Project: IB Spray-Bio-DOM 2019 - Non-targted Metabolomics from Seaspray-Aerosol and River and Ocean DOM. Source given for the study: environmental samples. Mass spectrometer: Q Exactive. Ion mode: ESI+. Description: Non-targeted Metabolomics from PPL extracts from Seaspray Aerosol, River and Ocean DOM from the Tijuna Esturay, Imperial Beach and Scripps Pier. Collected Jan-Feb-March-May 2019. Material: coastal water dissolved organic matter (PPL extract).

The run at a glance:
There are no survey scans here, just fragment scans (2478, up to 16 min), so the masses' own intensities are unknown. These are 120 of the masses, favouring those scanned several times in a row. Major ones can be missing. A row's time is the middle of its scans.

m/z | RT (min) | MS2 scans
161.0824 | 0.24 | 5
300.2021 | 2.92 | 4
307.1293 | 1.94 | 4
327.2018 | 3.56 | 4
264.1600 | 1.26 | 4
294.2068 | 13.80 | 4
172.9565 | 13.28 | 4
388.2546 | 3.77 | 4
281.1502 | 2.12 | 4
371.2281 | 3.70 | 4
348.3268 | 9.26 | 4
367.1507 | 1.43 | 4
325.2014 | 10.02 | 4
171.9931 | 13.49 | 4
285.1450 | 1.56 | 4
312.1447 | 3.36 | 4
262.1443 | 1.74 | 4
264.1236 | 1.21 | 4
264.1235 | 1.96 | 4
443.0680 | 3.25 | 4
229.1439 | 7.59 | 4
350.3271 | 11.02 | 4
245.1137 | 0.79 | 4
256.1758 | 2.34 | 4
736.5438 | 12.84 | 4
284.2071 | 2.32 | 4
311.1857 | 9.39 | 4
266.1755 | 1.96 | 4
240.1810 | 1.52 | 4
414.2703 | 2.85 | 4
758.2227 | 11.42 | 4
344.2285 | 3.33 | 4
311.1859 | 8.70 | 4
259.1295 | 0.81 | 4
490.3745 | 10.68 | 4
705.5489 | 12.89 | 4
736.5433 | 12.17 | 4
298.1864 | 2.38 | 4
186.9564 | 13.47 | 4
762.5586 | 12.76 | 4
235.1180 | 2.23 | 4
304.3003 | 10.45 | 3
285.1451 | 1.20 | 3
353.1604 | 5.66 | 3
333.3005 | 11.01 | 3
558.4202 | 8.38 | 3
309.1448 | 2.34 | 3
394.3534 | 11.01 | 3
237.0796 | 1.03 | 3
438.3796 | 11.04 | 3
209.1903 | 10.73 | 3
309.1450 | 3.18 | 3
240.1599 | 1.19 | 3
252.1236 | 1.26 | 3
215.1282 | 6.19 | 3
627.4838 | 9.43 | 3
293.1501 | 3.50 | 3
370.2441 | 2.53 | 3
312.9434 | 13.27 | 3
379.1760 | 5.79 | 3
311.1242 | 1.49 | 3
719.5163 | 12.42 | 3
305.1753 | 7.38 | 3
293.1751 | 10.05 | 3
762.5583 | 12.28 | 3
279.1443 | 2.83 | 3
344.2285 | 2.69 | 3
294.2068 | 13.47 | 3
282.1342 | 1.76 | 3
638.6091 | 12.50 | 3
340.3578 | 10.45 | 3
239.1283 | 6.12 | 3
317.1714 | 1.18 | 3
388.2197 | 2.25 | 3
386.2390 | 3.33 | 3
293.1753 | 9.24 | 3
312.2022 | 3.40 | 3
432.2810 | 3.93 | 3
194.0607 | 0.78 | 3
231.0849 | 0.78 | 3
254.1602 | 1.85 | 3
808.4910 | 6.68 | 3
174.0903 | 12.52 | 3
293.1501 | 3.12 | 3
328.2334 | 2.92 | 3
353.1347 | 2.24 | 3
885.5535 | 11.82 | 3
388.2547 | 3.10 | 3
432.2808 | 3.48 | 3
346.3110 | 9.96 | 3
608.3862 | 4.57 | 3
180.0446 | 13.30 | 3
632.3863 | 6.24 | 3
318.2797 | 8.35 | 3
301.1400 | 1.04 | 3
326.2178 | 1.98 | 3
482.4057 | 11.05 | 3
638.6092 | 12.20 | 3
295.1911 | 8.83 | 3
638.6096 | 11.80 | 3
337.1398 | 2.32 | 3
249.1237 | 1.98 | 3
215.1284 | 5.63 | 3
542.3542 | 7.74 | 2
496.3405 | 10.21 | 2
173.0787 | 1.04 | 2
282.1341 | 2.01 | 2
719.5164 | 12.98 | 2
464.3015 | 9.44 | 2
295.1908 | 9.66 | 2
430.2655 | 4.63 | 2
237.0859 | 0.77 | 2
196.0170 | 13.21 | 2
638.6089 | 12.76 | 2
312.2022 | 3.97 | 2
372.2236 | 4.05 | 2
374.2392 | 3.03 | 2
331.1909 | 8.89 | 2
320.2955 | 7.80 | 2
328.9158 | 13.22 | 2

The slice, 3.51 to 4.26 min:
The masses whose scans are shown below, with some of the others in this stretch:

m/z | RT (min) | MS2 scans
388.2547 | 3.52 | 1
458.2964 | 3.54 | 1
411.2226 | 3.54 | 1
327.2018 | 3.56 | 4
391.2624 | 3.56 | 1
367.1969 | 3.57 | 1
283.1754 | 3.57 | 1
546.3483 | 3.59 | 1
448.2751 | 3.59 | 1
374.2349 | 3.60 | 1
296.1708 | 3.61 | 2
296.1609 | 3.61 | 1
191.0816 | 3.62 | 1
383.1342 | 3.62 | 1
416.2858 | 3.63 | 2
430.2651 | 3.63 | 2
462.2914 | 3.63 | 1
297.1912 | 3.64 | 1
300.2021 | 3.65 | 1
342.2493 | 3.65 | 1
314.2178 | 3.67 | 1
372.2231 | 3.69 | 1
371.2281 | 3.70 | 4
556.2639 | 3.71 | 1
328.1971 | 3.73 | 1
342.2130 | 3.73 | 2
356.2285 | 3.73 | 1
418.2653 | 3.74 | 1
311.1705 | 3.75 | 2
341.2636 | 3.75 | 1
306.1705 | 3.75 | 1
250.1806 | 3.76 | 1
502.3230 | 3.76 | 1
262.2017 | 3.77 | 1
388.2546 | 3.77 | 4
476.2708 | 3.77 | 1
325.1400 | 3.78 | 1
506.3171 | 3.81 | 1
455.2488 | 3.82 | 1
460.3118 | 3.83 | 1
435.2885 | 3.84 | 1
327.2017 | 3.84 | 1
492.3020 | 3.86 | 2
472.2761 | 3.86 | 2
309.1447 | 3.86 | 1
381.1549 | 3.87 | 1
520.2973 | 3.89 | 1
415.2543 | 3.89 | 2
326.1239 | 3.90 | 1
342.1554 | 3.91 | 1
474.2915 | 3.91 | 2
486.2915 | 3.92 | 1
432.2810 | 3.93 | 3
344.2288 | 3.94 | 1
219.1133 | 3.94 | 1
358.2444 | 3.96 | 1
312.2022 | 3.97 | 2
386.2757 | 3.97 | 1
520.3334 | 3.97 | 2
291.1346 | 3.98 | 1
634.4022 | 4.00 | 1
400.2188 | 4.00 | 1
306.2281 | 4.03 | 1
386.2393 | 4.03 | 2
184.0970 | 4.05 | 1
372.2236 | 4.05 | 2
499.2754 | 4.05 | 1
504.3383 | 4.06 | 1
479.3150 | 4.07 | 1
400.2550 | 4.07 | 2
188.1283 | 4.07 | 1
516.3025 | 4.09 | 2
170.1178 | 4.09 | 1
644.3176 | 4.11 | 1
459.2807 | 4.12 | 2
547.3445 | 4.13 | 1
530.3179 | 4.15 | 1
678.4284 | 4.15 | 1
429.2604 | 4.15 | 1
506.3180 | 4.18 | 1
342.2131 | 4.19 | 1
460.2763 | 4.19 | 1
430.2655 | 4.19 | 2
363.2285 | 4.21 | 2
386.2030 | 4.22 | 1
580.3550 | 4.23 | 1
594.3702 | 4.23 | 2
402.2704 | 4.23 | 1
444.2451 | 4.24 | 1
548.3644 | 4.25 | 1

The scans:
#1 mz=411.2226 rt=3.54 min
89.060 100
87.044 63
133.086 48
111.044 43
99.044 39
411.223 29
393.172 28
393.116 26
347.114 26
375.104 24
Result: C18H35O10+; most likely C18H34O10 as [M+H]+. No structure assigned. This scan alone may not settle the call. Confidence 0.81.
Peak assignments:
411.223 C18H35O10+ precursor
111.044 C6H7O2+
99.044 C5H7O2+
89.060 C4H9O2+
87.044 C4H7O2+

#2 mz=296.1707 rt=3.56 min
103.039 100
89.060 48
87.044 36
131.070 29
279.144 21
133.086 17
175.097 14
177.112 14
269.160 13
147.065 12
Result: Tentatively 1,4,7,10,13,16-hexaoxacyclooctadecan-2-one, O=C1COCCOCCOCCOCCOCCO1 (C12H22O7, [M+NH4]+). Confidence 0.66.
Peak assignments:
279.144 C12H23O7+
269.160 C11H25O7+
177.112 C8H17O4+
175.097 C8H15O4+
147.065 C6H11O4+
131.070 C6H11O3+
103.039 C4H7O3+
89.060 C4H9O2+
87.044 C4H7O2+
Structure candidates for C12H22O7 [M+NH4]+, most likely first:
1,4,7,10,13,16-hexaoxacyclooctadecan-2-one, O=C1COCCOCCOCCOCCOCCO1 0.66
something else 0.34

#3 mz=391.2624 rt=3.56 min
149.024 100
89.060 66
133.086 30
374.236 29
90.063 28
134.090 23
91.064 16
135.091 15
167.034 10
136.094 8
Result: Losses from the precursor: NH3 to 374.236. Candidate ion formulas, none certain: C19H39N2O4S+ 0.63. The first would be C19H38N2O4S as [M+H]+. Under C19H39N2O4S+: peaks explained: 374.236 C19H36NO4S+, 167.034 C8H7O4+, 149.024 C8H5O3+. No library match.

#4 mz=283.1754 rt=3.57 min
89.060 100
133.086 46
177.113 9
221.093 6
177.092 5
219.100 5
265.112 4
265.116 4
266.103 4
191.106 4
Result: Tentatively Hexaethylene glycol, OCCOCCOCCOCCOCCOCCO (C12H26O7, [M+H]+). Confidence 0.68. Likely class: Organooxygen compounds.
Peak assignments:
177.113 C8H17O4+
89.060 C4H9O2+
Structure candidates for C12H26O7 [M+H]+, most likely first:
Hexaethylene glycol, OCCOCCOCCOCCOCCOCCO 0.68
something else 0.32

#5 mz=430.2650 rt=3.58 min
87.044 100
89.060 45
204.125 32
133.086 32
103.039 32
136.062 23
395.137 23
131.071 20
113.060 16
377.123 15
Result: C18H40NO10+; most likely C18H36O10 as [M+NH4]+. No structure assigned. This scan alone may not settle the call. Confidence 0.91.
Peak assignments:
131.071 C6H11O3+
113.060 C6H9O2+
103.039 C4H7O3+
89.060 C4H9O2+
87.044 C4H7O2+

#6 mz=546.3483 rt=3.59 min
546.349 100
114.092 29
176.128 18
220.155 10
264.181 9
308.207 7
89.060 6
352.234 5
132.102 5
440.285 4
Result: C24H52NO12+; most likely C24H51NO12 as [M+H]+. No structure assigned. Confidence 0.82.
Peak assignments:
546.349 C24H52NO12+ precursor
352.234 C16H34NO7+
308.207 C14H30NO6+
264.181 C12H26NO5+
220.155 C10H22NO4+
176.128 C8H18NO3+
132.102 C6H14NO2+
114.092 C6H12NO+
89.060 C4H9O2+
Structure candidates for C24H51NO12 [M+H]+, most likely first:
OCCOCCOCCOCCOCCOCCNCCOCCOCCOCCOCCOCCO 0.16
OCCOCCOCCOCCNCCOCCOCCOCCOCCOCCOCCOCCO 0.08
OCCOCCOCCOCCOCCNCCOCCOCCOCCOCCOCCOCCO 0.04
something else 0.72

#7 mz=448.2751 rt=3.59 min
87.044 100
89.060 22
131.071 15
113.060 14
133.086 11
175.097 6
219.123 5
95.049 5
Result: Ion formula probably C18H42NO11+. Confidence 0.66.
Peak assignments:
219.123 C10H19O5+
175.097 C8H15O4+
131.071 C6H11O3+
113.060 C6H9O2+
95.049 C6H7O+
89.060 C4H9O2+
87.044 C4H7O2+

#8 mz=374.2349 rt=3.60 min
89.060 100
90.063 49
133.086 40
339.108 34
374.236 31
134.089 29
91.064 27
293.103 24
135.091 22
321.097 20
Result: By mass alone: 89.060 C4H9O2+. Often a marker: 89.060 (polyethylene glycol unit); isomers are possible. No formula scored well. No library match.

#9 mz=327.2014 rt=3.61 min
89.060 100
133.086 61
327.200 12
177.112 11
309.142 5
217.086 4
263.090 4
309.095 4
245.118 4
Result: [M+H]+ of C14H30O8; probably heptaethylene glycol, OCCOCCOCCOCCOCCOCCOCCO or a near isomer. Confidence 0.70.
Peak assignments:
327.200 C14H31O8+ precursor
177.112 C8H17O4+
89.060 C4H9O2+
Structure candidates for C14H30O8 [M+H]+, most likely first:
heptaethylene glycol, OCCOCCOCCOCCOCCOCCOCCO 0.14
something else 0.86

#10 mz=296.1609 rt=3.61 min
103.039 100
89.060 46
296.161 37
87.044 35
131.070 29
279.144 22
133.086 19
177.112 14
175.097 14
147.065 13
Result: Ion formula probably C14H22N3O4+. This ion alone may not settle the call. Confidence 0.74.
Peak assignments:
296.161 C14H22N3O4+ precursor
175.097 C8H15O4+
147.065 C6H11O4+
131.070 C6H11O3+
103.039 C4H7O3+
87.044 C4H7O2+

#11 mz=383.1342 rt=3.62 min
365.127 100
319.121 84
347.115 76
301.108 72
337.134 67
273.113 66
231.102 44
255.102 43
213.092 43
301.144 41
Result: No formula scored well. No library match.

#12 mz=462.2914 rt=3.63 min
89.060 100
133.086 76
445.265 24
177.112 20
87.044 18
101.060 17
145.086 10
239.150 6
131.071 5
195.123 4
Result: C19H44NO11+; most likely C19H40O11 as [M+NH4]+. No structure assigned. Confidence 0.97.
Peak assignments:
445.265 C19H41O11+
239.150 C10H23O6+
195.123 C8H19O5+
177.112 C8H17O4+
145.086 C7H13O3+
131.071 C6H11O3+
101.060 C5H9O2+
89.060 C4H9O2+
87.044 C4H7O2+
Structure candidates for C19H40O11 [M+NH4]+, most likely first:
OCCOCCOCCOCCOCCOCCOCCOCCOCC(O)CO (in silico) 0.08
OCCOCCOCCOCCOCCOCCOCCOCCOCCOCO 0.03
something else 0.89

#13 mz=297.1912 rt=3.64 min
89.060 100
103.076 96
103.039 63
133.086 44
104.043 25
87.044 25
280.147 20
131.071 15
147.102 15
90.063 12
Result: Tentatively hexaethylene glycol monomethyl ether, COCCOCCOCCOCCOCCOCCO (C13H28O7, [M+H]+). Confidence 0.53. Likely class: Organooxygen compounds.
Peak assignments:
147.102 C7H15O3+
131.071 C6H11O3+
103.076 C5H11O2+
103.039 C4H7O3+
89.060 C4H9O2+
87.044 C4H7O2+
Structure candidates for C13H28O7 [M+H]+, most likely first:
hexaethylene glycol monomethyl ether, COCCOCCOCCOCCOCCOCCO 0.53
something else 0.47

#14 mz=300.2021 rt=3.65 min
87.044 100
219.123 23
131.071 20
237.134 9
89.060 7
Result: Tentatively Hexaethylene glycol, OCCOCCOCCOCCOCCOCCO or a related isomer (C12H26O7, [M+NH4]+). Confidence 0.61.
Peak assignments:
237.134 C10H21O6+
219.123 C10H19O5+
131.071 C6H11O3+
89.060 C4H9O2+
87.044 C4H7O2+
Structure candidates for C12H26O7 [M+NH4]+, most likely first:
Hexaethylene glycol, OCCOCCOCCOCCOCCOCCO 0.47
something else 0.53

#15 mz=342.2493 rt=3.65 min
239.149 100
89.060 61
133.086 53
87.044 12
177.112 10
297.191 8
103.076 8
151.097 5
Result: C15H36NO7+; most likely C15H32O7 as [M+NH4]+. No structure assigned. Confidence 0.80.
Peak assignments:
297.191 C13H29O7+
239.149 C10H23O6+
177.112 C8H17O4+
151.097 C6H15O4+
103.076 C5H11O2+
89.060 C4H9O2+
87.044 C4H7O2+

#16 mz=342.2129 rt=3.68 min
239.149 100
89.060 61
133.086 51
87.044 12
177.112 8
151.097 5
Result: C14H32NO8+; most likely C14H28O8 as [M+NH4]+. No structure assigned. Confidence 0.85.
Peak assignments:
239.149 C10H23O6+
177.112 C8H17O4+
151.097 C6H15O4+
89.060 C4H9O2+
87.044 C4H7O2+
Structure candidates for C14H28O8 [M+NH4]+, most likely first:
COC(=O)CCOCCOCCOCCOCCOCCO 0.05
CC(C)(OCCOCCOCCOCCOCCO)C(=O)O (in silico) 0.04
formylmethyl hexaethylene glycol, O=CCOCCOCCOCCOCCOCCOCCO 0.03
something else 0.88

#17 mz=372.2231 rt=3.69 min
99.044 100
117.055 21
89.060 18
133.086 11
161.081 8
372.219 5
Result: C15H34NO9+; most likely C15H30O9 as [M+NH4]+. No structure assigned. Confidence 0.96. Likely class: Carboxylic acids and derivatives.
Peak assignments:
161.081 C7H13O4+
117.055 C5H9O3+
99.044 C5H7O2+
89.060 C4H9O2+

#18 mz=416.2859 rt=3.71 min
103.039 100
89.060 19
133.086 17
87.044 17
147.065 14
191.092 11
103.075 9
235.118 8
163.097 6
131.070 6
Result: C18H42NO9+; most likely C18H38O9 as [M+NH4]+. No structure assigned. Confidence 0.74. Likely class: Organooxygen compounds.
Peak assignments:
191.092 C8H15O5+
163.097 C7H15O4+
147.065 C6H11O4+
131.070 C6H11O3+
103.075 C5H11O2+
103.039 C4H7O3+
89.060 C4H9O2+
87.044 C4H7O2+

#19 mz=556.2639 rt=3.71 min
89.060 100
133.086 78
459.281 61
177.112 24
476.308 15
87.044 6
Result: Tentatively O=S(=O)(O)OCCOCCOCCOCCOCCOCCOCCOCCOCCOCCO (C20H42O14S, [M+NH4]+). Confidence 0.65. Likely class: Organic sulfuric acids and derivatives.
Peak assignments:
459.281 C20H43O11+
177.112 C8H17O4+
89.060 C4H9O2+
87.044 C4H7O2+
Structure candidates for C20H42O14S [M+NH4]+, most likely first:
O=S(=O)(O)OCCOCCOCCOCCOCCOCCOCCOCCOCCOCCO 0.65
something else 0.35

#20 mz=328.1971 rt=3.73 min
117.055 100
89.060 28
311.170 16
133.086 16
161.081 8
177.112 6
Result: [M+NH4]+ of C13H26O8, probably COC(=O)COCCOCCOCCOCCOCCO. Confidence 0.73. Likely class: Carboxylic acids and derivatives.
Peak assignments:
311.170 C13H27O8+
177.112 C8H17O4+
161.081 C7H13O4+
117.055 C5H9O3+
89.060 C4H9O2+
Structure candidates for C13H26O8 [M+NH4]+, most likely first:
COC(=O)COCCOCCOCCOCCOCCO 0.73
something else 0.27

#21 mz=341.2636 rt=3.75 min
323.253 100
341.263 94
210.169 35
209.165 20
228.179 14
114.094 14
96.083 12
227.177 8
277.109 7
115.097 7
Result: Ion formula probably C18H34N3O3+. What was isolated is the M+1 isotope of that ion.

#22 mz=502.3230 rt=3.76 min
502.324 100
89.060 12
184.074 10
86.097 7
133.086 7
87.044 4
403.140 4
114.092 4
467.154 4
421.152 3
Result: By mass alone: 114.092 C6H12NO+, 89.060 C4H9O2+, 87.044 C4H7O2+, 86.097 C5H12N+. Often a marker: 89.060 (polyethylene glycol unit); isomers are possible. No formula scored well. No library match.

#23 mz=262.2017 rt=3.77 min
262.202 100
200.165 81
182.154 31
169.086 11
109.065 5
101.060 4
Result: C13H28NO4+; most likely C13H27NO4 as [M+H]+. No structure assigned. Confidence 0.86.
Peak assignments:
262.202 C13H28NO4+ precursor
200.165 C11H22NO2+
182.154 C11H20NO+
109.065 C7H9O+
101.060 C5H9O2+

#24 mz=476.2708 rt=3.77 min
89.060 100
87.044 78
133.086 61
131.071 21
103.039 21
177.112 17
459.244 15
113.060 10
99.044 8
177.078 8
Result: C19H42NO12+; most likely C19H38O12 as [M+NH4]+. No structure assigned. Confidence 0.95.
Peak assignments:
459.244 C19H39O12+
177.112 C8H17O4+
131.071 C6H11O3+
113.060 C6H9O2+
103.039 C4H7O3+
99.044 C5H7O2+
89.060 C4H9O2+
87.044 C4H7O2+

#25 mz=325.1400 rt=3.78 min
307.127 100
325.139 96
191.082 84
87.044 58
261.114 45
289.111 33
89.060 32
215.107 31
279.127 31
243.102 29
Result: The ion is C15H21N2O6+. Confidence 1.00.
Peak assignments:
325.139 C15H21N2O6+ precursor
215.107 C14H15O2+
191.082 C10H11N2O2+
89.060 C4H9O2+
87.044 C4H7O2+

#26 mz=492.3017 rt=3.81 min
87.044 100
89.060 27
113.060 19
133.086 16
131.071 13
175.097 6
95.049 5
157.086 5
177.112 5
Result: Tentatively OCCOCCOCCOCCOCCOOCCOCCOCCOCCOCCO or a related isomer (C20H42O12, [M+NH4]+). Confidence 0.52. Likely class: Organooxygen compounds.
Peak assignments:
177.112 C8H17O4+
175.097 C8H15O4+
157.086 C8H13O3+
131.071 C6H11O3+
113.060 C6H9O2+
95.049 C6H7O+
89.060 C4H9O2+
87.044 C4H7O2+
Structure candidates for C20H42O12 [M+NH4]+, most likely first:
OCCOCCOCCOCCOCCOOCCOCCOCCOCCOCCO 0.20
something else 0.80

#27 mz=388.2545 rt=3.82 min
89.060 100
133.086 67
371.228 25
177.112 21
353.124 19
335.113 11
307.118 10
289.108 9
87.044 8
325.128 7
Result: [M+NH4]+ of C16H34O9, probably Octaethylene glycol, OCCOCCOCCOCCOCCOCCOCCOCCO. Confidence 0.85.
Peak assignments:
371.228 C16H35O9+
177.112 C8H17O4+
89.060 C4H9O2+
87.044 C4H7O2+
Structure candidates for C16H34O9 [M+NH4]+, most likely first:
Octaethylene glycol, OCCOCCOCCOCCOCCOCCOCCOCCO 0.85
something else 0.15

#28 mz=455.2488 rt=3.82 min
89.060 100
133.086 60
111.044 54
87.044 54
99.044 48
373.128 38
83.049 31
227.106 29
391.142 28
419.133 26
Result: Ion formula probably C20H39O11+. This ion alone may not settle the call. Confidence 0.86.
Peak assignments:
227.106 C15H15O2+
111.044 C6H7O2+
99.044 C5H7O2+
89.060 C4H9O2+
87.044 C4H7O2+
83.049 C5H7O+

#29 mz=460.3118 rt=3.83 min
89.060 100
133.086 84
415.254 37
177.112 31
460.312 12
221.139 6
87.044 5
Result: Tentatively PEG-10EO, CCOCCOCCOCCOCCOCCOCCOCCOCCOCCO (C20H42O10, [M+NH4]+). Confidence 0.55. Likely class: Organooxygen compounds.
Peak assignments:
460.312 C20H46NO10+ precursor
415.254 C18H39O10+
221.139 C10H21O5+
177.112 C8H17O4+
89.060 C4H9O2+
87.044 C4H7O2+
Structure candidates for C20H42O10 [M+NH4]+, most likely first:
PEG-10EO, CCOCCOCCOCCOCCOCCOCCOCCOCCOCCO 0.55
something else 0.45

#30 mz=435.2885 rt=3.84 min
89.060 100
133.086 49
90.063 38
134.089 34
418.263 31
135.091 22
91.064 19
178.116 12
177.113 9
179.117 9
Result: Losses from the precursor: NH3 to 418.263. By mass alone: 89.060 C4H9O2+. Often a marker: 89.060 (polyethylene glycol unit); isomers are possible. No formula scored well. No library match.

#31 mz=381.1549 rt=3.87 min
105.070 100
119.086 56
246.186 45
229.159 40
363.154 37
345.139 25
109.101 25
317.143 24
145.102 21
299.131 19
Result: Ion formula probably C19H25O8+. Confidence 0.73.
Peak assignments:
229.159 C16H21O+
145.102 C11H13+
119.086 C9H11+
109.101 C8H13+
105.070 C8H9+

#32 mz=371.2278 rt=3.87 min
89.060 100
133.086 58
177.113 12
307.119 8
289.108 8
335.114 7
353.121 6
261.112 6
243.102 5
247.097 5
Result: Comes out with scan 27, and the two masses fit one molecule, C16H34O9, as [M+NH4]+ there and [M+H]+ here. Tentatively Octaethylene glycol, OCCOCCOCCOCCOCCOCCOCCOCCO (C16H34O9, [M+H]+). Confidence 0.62.
Peak assignments:
177.113 C8H17O4+
89.060 C4H9O2+
Structure candidates for C16H34O9 [M+H]+, most likely first:
Octaethylene glycol, OCCOCCOCCOCCOCCOCCOCCOCCO 0.62
something else 0.38

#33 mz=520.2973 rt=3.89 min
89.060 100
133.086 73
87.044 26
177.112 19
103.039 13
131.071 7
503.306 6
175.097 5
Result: C21H46NO13+; most likely C21H42O13 as [M+NH4]+. No structure assigned. Confidence 0.96.
Peak assignments:
177.112 C8H17O4+
175.097 C8H15O4+
131.071 C6H11O3+
103.039 C4H7O3+
89.060 C4H9O2+
87.044 C4H7O2+

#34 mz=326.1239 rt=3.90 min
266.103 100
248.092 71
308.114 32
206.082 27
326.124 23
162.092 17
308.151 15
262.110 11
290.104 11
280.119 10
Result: Tentatively O=C(O)CCCC(NC(Cc1ccc(O)cc1)C(=O)O)C(=O)O or a related isomer (C15H19NO7, [M+H]+). Confidence 0.58.
Peak assignments:
326.124 C15H20NO7+ precursor
308.114 C15H18NO6+
280.119 C14H18NO5+
266.103 C13H16NO5+
248.092 C13H14NO4+
206.082 C11H12NO3+
162.092 C10H12NO+
Structure candidates for C15H19NO7 [M+H]+, most likely first:
O=C(O)CCCC(NC(Cc1ccc(O)cc1)C(=O)O)C(=O)O 0.29
CC(=O)OC(C)C(NC(Cc1ccc(O)cc1)C(=O)O)C(=O)O 0.18
something else 0.53

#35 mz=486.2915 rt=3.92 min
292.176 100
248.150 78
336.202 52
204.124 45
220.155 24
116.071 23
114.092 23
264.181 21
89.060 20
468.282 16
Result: Ion formula probably C21H44NO11+. Confidence 0.68.
Peak assignments:
468.282 C21H42NO10+
336.202 C15H30NO7+
292.176 C13H26NO6+
264.181 C12H26NO5+
248.150 C11H22NO5+
220.155 C10H22NO4+
204.124 C9H18NO4+
116.071 C5H10NO2+
114.092 C6H12NO+
89.060 C4H9O2+
Structure candidates for C21H43NO11 [M+H]+, most likely first:
O=CN(CCOCCOCCOCCOCCO)CCOCCOCCOCCOCCO (in silico) 0.10
O=CN(CCOCCOCCOCCO)CCOCCOCCOCCOCCOCCO (in silico) 0.03
something else 0.87

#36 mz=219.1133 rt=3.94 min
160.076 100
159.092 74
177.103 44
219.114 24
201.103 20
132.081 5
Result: C12H15N2O2+; most likely C12H14N2O2 as [M+H]+. No structure assigned. Confidence 1.00. Likely class: Indoles and derivatives.
Peak assignments:
219.114 C12H15N2O2+ precursor
201.103 C12H13N2O+
177.103 C10H13N2O+
160.076 C10H10NO+
159.092 C10H11N2+
132.081 C9H10N+
Structure candidates for C12H14N2O2 [M+H]+, most likely first:
N-Acetylserotonin, CC(=O)NCCc1c[nH]c2ccc(O)cc12 0.11
3a-acetoxyl-1,2,3,3a,8,8a-hexahydropyrrolo-[2,3-b]indol, CC(=O)OC12CCNC1Nc1ccccc12 0.03
something else 0.86

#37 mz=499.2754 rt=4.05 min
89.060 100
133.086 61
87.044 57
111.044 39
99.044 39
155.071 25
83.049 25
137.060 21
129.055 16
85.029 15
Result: C22H43O12+; most likely C22H42O12 as [M+H]+. No structure assigned. This scan alone may not settle the call. Confidence 0.87.
Peak assignments:
155.071 C8H11O3+
137.060 C8H9O2+
129.055 C6H9O3+
111.044 C6H7O2+
99.044 C5H7O2+
89.060 C4H9O2+
87.044 C4H7O2+
85.029 C4H5O2+
83.049 C5H7O+
Structure candidates for C22H42O12 [M+H]+, most likely first:
OCCOCCOCCOCCOC1COC2C(OCCOCCOCCOCCO)COC12 0.38
O=C(CCCCC(=O)OCCOCCOCCOCCO)OCCOCCOCCOCCO 0.10
something else 0.52

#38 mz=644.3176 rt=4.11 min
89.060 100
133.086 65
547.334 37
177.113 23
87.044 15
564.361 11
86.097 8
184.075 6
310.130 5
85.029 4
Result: Tentatively O=S(=O)(O)OCCOCCOCCOCCOCCOCCOCCOCCOCCOCCOCCOCCO (C24H50O16S, [M+NH4]+). Confidence 0.63.
Peak assignments:
547.334 C24H51O13+
184.075 C12H10NO+
177.113 C8H17O4+
89.060 C4H9O2+
87.044 C4H7O2+
85.029 C4H5O2+
Structure candidates for C24H50O16S [M+NH4]+, most likely first:
O=S(=O)(O)OCCOCCOCCOCCOCCOCCOCCOCCOCCOCCOCCOCCO 0.63
something else 0.37

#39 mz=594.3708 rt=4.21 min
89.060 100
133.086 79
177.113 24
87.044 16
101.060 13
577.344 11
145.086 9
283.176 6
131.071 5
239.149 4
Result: C25H56NO14+; most likely C25H52O14 as [M+NH4]+. No structure assigned. Confidence 0.97. Likely class: Glycerolipids.
Peak assignments:
577.344 C25H53O14+
283.176 C12H27O7+
239.149 C10H23O6+
177.113 C8H17O4+
145.086 C7H13O3+
131.071 C6H11O3+
101.060 C5H9O2+
89.060 C4H9O2+
87.044 C4H7O2+
Structure candidates for C25H52O14 [M+NH4]+, most likely first:
OCCOCCOCCOCCOCCOCCOCC(O)COCCOCCOCCOCCOCCO (in silico) 0.07
OCCOCCOCCOCCOCCOCCOCCOCCOCCOCCOCCOCC(O)CO (in silico) 0.05
COC(O)COCCOCCOCCOCCOCCOCCOCCOCCOCCOCCOCCO 0.04
OCCOCCOCCOCCOCCOCCOCCOCC(O)COCCOCCOCCOCCO (in silico) 0.03
something else 0.81

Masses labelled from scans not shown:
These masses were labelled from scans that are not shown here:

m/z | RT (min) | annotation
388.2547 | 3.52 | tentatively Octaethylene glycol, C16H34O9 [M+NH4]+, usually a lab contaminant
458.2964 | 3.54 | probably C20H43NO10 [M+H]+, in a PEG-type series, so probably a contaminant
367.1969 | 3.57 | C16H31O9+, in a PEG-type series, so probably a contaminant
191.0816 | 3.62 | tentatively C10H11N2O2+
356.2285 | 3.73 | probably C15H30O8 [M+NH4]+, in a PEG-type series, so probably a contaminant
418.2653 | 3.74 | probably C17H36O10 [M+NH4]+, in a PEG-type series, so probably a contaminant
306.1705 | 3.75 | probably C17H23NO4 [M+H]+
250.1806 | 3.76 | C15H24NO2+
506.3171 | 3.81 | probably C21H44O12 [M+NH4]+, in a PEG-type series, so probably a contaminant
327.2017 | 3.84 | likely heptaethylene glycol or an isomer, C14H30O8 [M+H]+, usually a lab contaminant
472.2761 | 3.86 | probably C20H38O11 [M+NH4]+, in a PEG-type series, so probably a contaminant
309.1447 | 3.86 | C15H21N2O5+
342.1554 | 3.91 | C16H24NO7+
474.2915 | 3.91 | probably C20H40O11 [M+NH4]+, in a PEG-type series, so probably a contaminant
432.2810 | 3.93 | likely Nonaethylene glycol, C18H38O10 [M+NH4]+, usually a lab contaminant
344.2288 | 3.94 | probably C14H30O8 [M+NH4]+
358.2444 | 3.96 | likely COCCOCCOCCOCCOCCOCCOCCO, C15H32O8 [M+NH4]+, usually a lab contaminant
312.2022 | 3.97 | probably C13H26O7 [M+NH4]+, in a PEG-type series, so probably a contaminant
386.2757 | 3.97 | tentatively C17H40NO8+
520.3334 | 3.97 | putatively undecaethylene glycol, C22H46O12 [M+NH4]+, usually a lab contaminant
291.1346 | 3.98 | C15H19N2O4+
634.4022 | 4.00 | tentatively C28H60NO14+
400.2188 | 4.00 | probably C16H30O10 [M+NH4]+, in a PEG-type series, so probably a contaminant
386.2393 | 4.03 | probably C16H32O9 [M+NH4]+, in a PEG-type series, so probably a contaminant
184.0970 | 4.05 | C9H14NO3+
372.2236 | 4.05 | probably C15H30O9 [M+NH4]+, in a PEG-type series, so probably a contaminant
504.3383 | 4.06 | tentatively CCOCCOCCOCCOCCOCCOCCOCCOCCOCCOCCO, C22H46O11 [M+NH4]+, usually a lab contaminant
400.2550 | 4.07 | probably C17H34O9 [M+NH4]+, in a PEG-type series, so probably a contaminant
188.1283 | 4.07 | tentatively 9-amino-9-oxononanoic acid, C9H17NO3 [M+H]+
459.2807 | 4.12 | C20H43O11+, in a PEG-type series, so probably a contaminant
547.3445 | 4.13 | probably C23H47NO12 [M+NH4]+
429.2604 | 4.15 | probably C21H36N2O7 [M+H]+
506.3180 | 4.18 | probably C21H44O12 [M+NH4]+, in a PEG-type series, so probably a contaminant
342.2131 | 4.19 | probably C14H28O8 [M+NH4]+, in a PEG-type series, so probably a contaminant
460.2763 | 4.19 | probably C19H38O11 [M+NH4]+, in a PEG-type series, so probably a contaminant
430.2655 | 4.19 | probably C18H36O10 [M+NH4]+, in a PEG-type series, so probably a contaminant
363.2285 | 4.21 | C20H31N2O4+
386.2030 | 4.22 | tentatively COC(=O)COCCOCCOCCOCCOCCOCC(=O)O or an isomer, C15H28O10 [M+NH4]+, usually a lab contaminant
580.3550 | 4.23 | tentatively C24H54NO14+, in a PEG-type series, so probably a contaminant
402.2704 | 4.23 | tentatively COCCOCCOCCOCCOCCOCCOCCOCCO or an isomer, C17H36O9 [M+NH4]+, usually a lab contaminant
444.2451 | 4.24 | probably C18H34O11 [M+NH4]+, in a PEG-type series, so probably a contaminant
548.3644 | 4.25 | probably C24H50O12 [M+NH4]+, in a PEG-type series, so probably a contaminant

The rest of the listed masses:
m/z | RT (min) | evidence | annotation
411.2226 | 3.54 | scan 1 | probably C18H34O10 [M+H]+, in a PEG-type series, so probably a contaminant
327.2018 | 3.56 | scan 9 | likely heptaethylene glycol or an isomer, C14H30O8 [M+H]+, usually a lab contaminant
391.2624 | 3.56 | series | probably a PEG-type polymer or detergent, one of a series with steps of C2H4O
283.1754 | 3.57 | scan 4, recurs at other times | tentatively Hexaethylene glycol, C12H26O7 [M+H]+, usually a lab contaminant (perhaps background, or a peak's tail)
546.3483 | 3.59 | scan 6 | probably C24H51NO12 [M+H]+, in a PEG-type series, so probably a contaminant
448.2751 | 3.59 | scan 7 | tentatively C18H42NO11+, in a PEG-type series, so probably a contaminant
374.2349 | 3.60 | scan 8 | unknown
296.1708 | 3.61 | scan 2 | tentatively 1,4,7,10,13,16-hexaoxacyclooctadecan-2-one, C12H22O7 [M+NH4]+, usually a lab contaminant
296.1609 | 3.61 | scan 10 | tentatively C14H22N3O4+
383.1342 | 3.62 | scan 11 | unknown
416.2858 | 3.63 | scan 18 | probably C18H38O9 [M+NH4]+, in a PEG-type series, so probably a contaminant
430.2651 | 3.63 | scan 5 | probably C18H36O10 [M+NH4]+, in a PEG-type series, so probably a contaminant
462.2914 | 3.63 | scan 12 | probably C19H40O11 [M+NH4]+, in a PEG-type series, so probably a contaminant
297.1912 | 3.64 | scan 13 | tentatively hexaethylene glycol monomethyl ether, C13H28O7 [M+H]+, usually a lab contaminant
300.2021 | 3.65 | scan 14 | tentatively Hexaethylene glycol or an isomer, C12H26O7 [M+NH4]+, usually a lab contaminant
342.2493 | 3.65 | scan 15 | probably C15H32O7 [M+NH4]+
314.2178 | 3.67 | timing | probably [M+NH4]+ of the molecule that gives 297.1912 (tentatively hexaethylene glycol monomethyl ether), usually a lab contaminant
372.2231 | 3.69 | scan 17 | probably C15H30O9 [M+NH4]+, in a PEG-type series, so probably a contaminant
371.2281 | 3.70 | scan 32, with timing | probably [M+H]+ of the molecule that gives 388.2546 (likely Octaethylene glycol), usually a lab contaminant
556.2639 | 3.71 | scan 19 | tentatively O=S(=O)(O)OCCOCCOCCOCCOCCOCCOCCOCCOCCOCCO, C20H42O14S [M+NH4]+, usually a lab contaminant
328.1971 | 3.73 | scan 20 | likely COC(=O)COCCOCCOCCOCCOCCO, C13H26O8 [M+NH4]+, usually a lab contaminant
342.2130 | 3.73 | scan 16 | probably C14H28O8 [M+NH4]+, in a PEG-type series, so probably a contaminant
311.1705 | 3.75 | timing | probably [M+H]+ of the molecule that gives 328.1971 (likely COC(=O)COCCOCCOCCOCCOCCO), usually a lab contaminant
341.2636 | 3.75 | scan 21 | perhaps an isotope peak of C18H34N3O3+
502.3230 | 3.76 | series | probably a PEG-type polymer or detergent, one of a series with steps of C2H4O
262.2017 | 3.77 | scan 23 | probably C13H27NO4 [M+H]+
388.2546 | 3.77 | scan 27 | likely Octaethylene glycol, C16H34O9 [M+NH4]+, usually a lab contaminant
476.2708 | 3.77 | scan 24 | probably C19H38O12 [M+NH4]+
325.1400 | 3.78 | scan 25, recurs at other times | C15H21N2O6+ (perhaps background, or a peak's tail)
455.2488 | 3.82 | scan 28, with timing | probably [M+H]+ of the molecule that gives 472.2761 (C20H38O11), in a PEG-type series, so probably a contaminant
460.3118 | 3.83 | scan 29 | tentatively PEG-10EO, C20H42O10 [M+NH4]+, usually a lab contaminant
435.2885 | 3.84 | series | probably a PEG-type polymer or detergent, one of a series with steps of C2H4O
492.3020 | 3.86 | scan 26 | tentatively OCCOCCOCCOCCOCCOOCCOCCOCCOCCOCCO or an isomer, C20H42O12 [M+NH4]+, usually a lab contaminant
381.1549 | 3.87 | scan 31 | tentatively C19H25O8+
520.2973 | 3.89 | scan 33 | probably C21H42O13 [M+NH4]+
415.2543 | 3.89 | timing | probably [M+H]+ of the molecule that gives 432.2810 (likely Nonaethylene glycol), usually a lab contaminant
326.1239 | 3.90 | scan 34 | tentatively O=C(O)CCCC(NC(Cc1ccc(O)cc1)C(=O)O)C(=O)O or an isomer, C15H19NO7 [M+H]+
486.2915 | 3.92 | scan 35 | tentatively C21H44NO11+, in a PEG-type series, so probably a contaminant
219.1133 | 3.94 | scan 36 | probably C12H14N2O2 [M+H]+
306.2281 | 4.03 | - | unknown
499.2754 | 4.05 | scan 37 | probably C22H42O12 [M+H]+, in a PEG-type series, so probably a contaminant
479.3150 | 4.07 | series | probably a PEG-type polymer or detergent, one of a series with steps of C2H4O
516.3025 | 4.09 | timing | probably [M+NH4]+ of the molecule that gives 499.2754 (C22H42O12), in a PEG-type series, so probably a contaminant
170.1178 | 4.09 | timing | probably [M+H-H2O]+ of the molecule that gives 188.1283 (tentatively 9-amino-9-oxononanoic acid)
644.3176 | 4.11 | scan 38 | tentatively O=S(=O)(O)OCCOCCOCCOCCOCCOCCOCCOCCOCCOCCOCCOCCO, C24H50O16S [M+NH4]+, usually a lab contaminant
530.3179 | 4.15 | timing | probably [M+H]+ of the molecule that gives 547.3445 (C23H47NO12)
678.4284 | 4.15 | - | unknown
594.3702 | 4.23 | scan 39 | probably C25H52O14 [M+NH4]+, in a PEG-type series, so probably a contaminant

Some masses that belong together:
- At 3.64 min, 2 masses probably come from one molecule, tentatively hexaethylene glycol monomethyl ether (C13H28O7), usually a lab contaminant: 297.1912 [M+H]+ and 314.2178 [M+NH4]+.
- At 3.73 min, 2 masses probably come from one molecule, likely COC(=O)COCCOCCOCCOCCOCCO (C13H26O8), usually a lab contaminant: 328.1971 [M+NH4]+ and 311.1705 [M+H]+.
- At 3.77 min, 2 masses probably come from one molecule, likely Octaethylene glycol (C16H34O9), usually a lab contaminant: 388.2546 [M+NH4]+ and 371.2281 [M+H]+.
- At 3.86 min, 2 masses probably come from one molecule, C20H38O11, in a PEG-type series, so probably a contaminant: 472.2761 [M+NH4]+ and 455.2488 [M+H]+.
- At 3.93 min, 2 masses probably come from one molecule, likely Nonaethylene glycol (C18H38O10), usually a lab contaminant: 432.2810 [M+NH4]+ and 415.2543 [M+H]+.
- At 4.05 min, 2 masses probably come from one molecule, C22H42O12, in a PEG-type series, so probably a contaminant: 499.2754 [M+H]+ and 516.3025 [M+NH4]+.
- At 4.07 min, 2 masses probably come from one molecule, tentatively 9-amino-9-oxononanoic acid (C9H17NO3): 188.1283 [M+H]+ and 170.1178 [M+H-H2O]+.
- At 4.13 min, 2 masses probably come from one molecule, C23H47NO12: 547.3445 [M+NH4]+ and 530.3179 [M+H]+.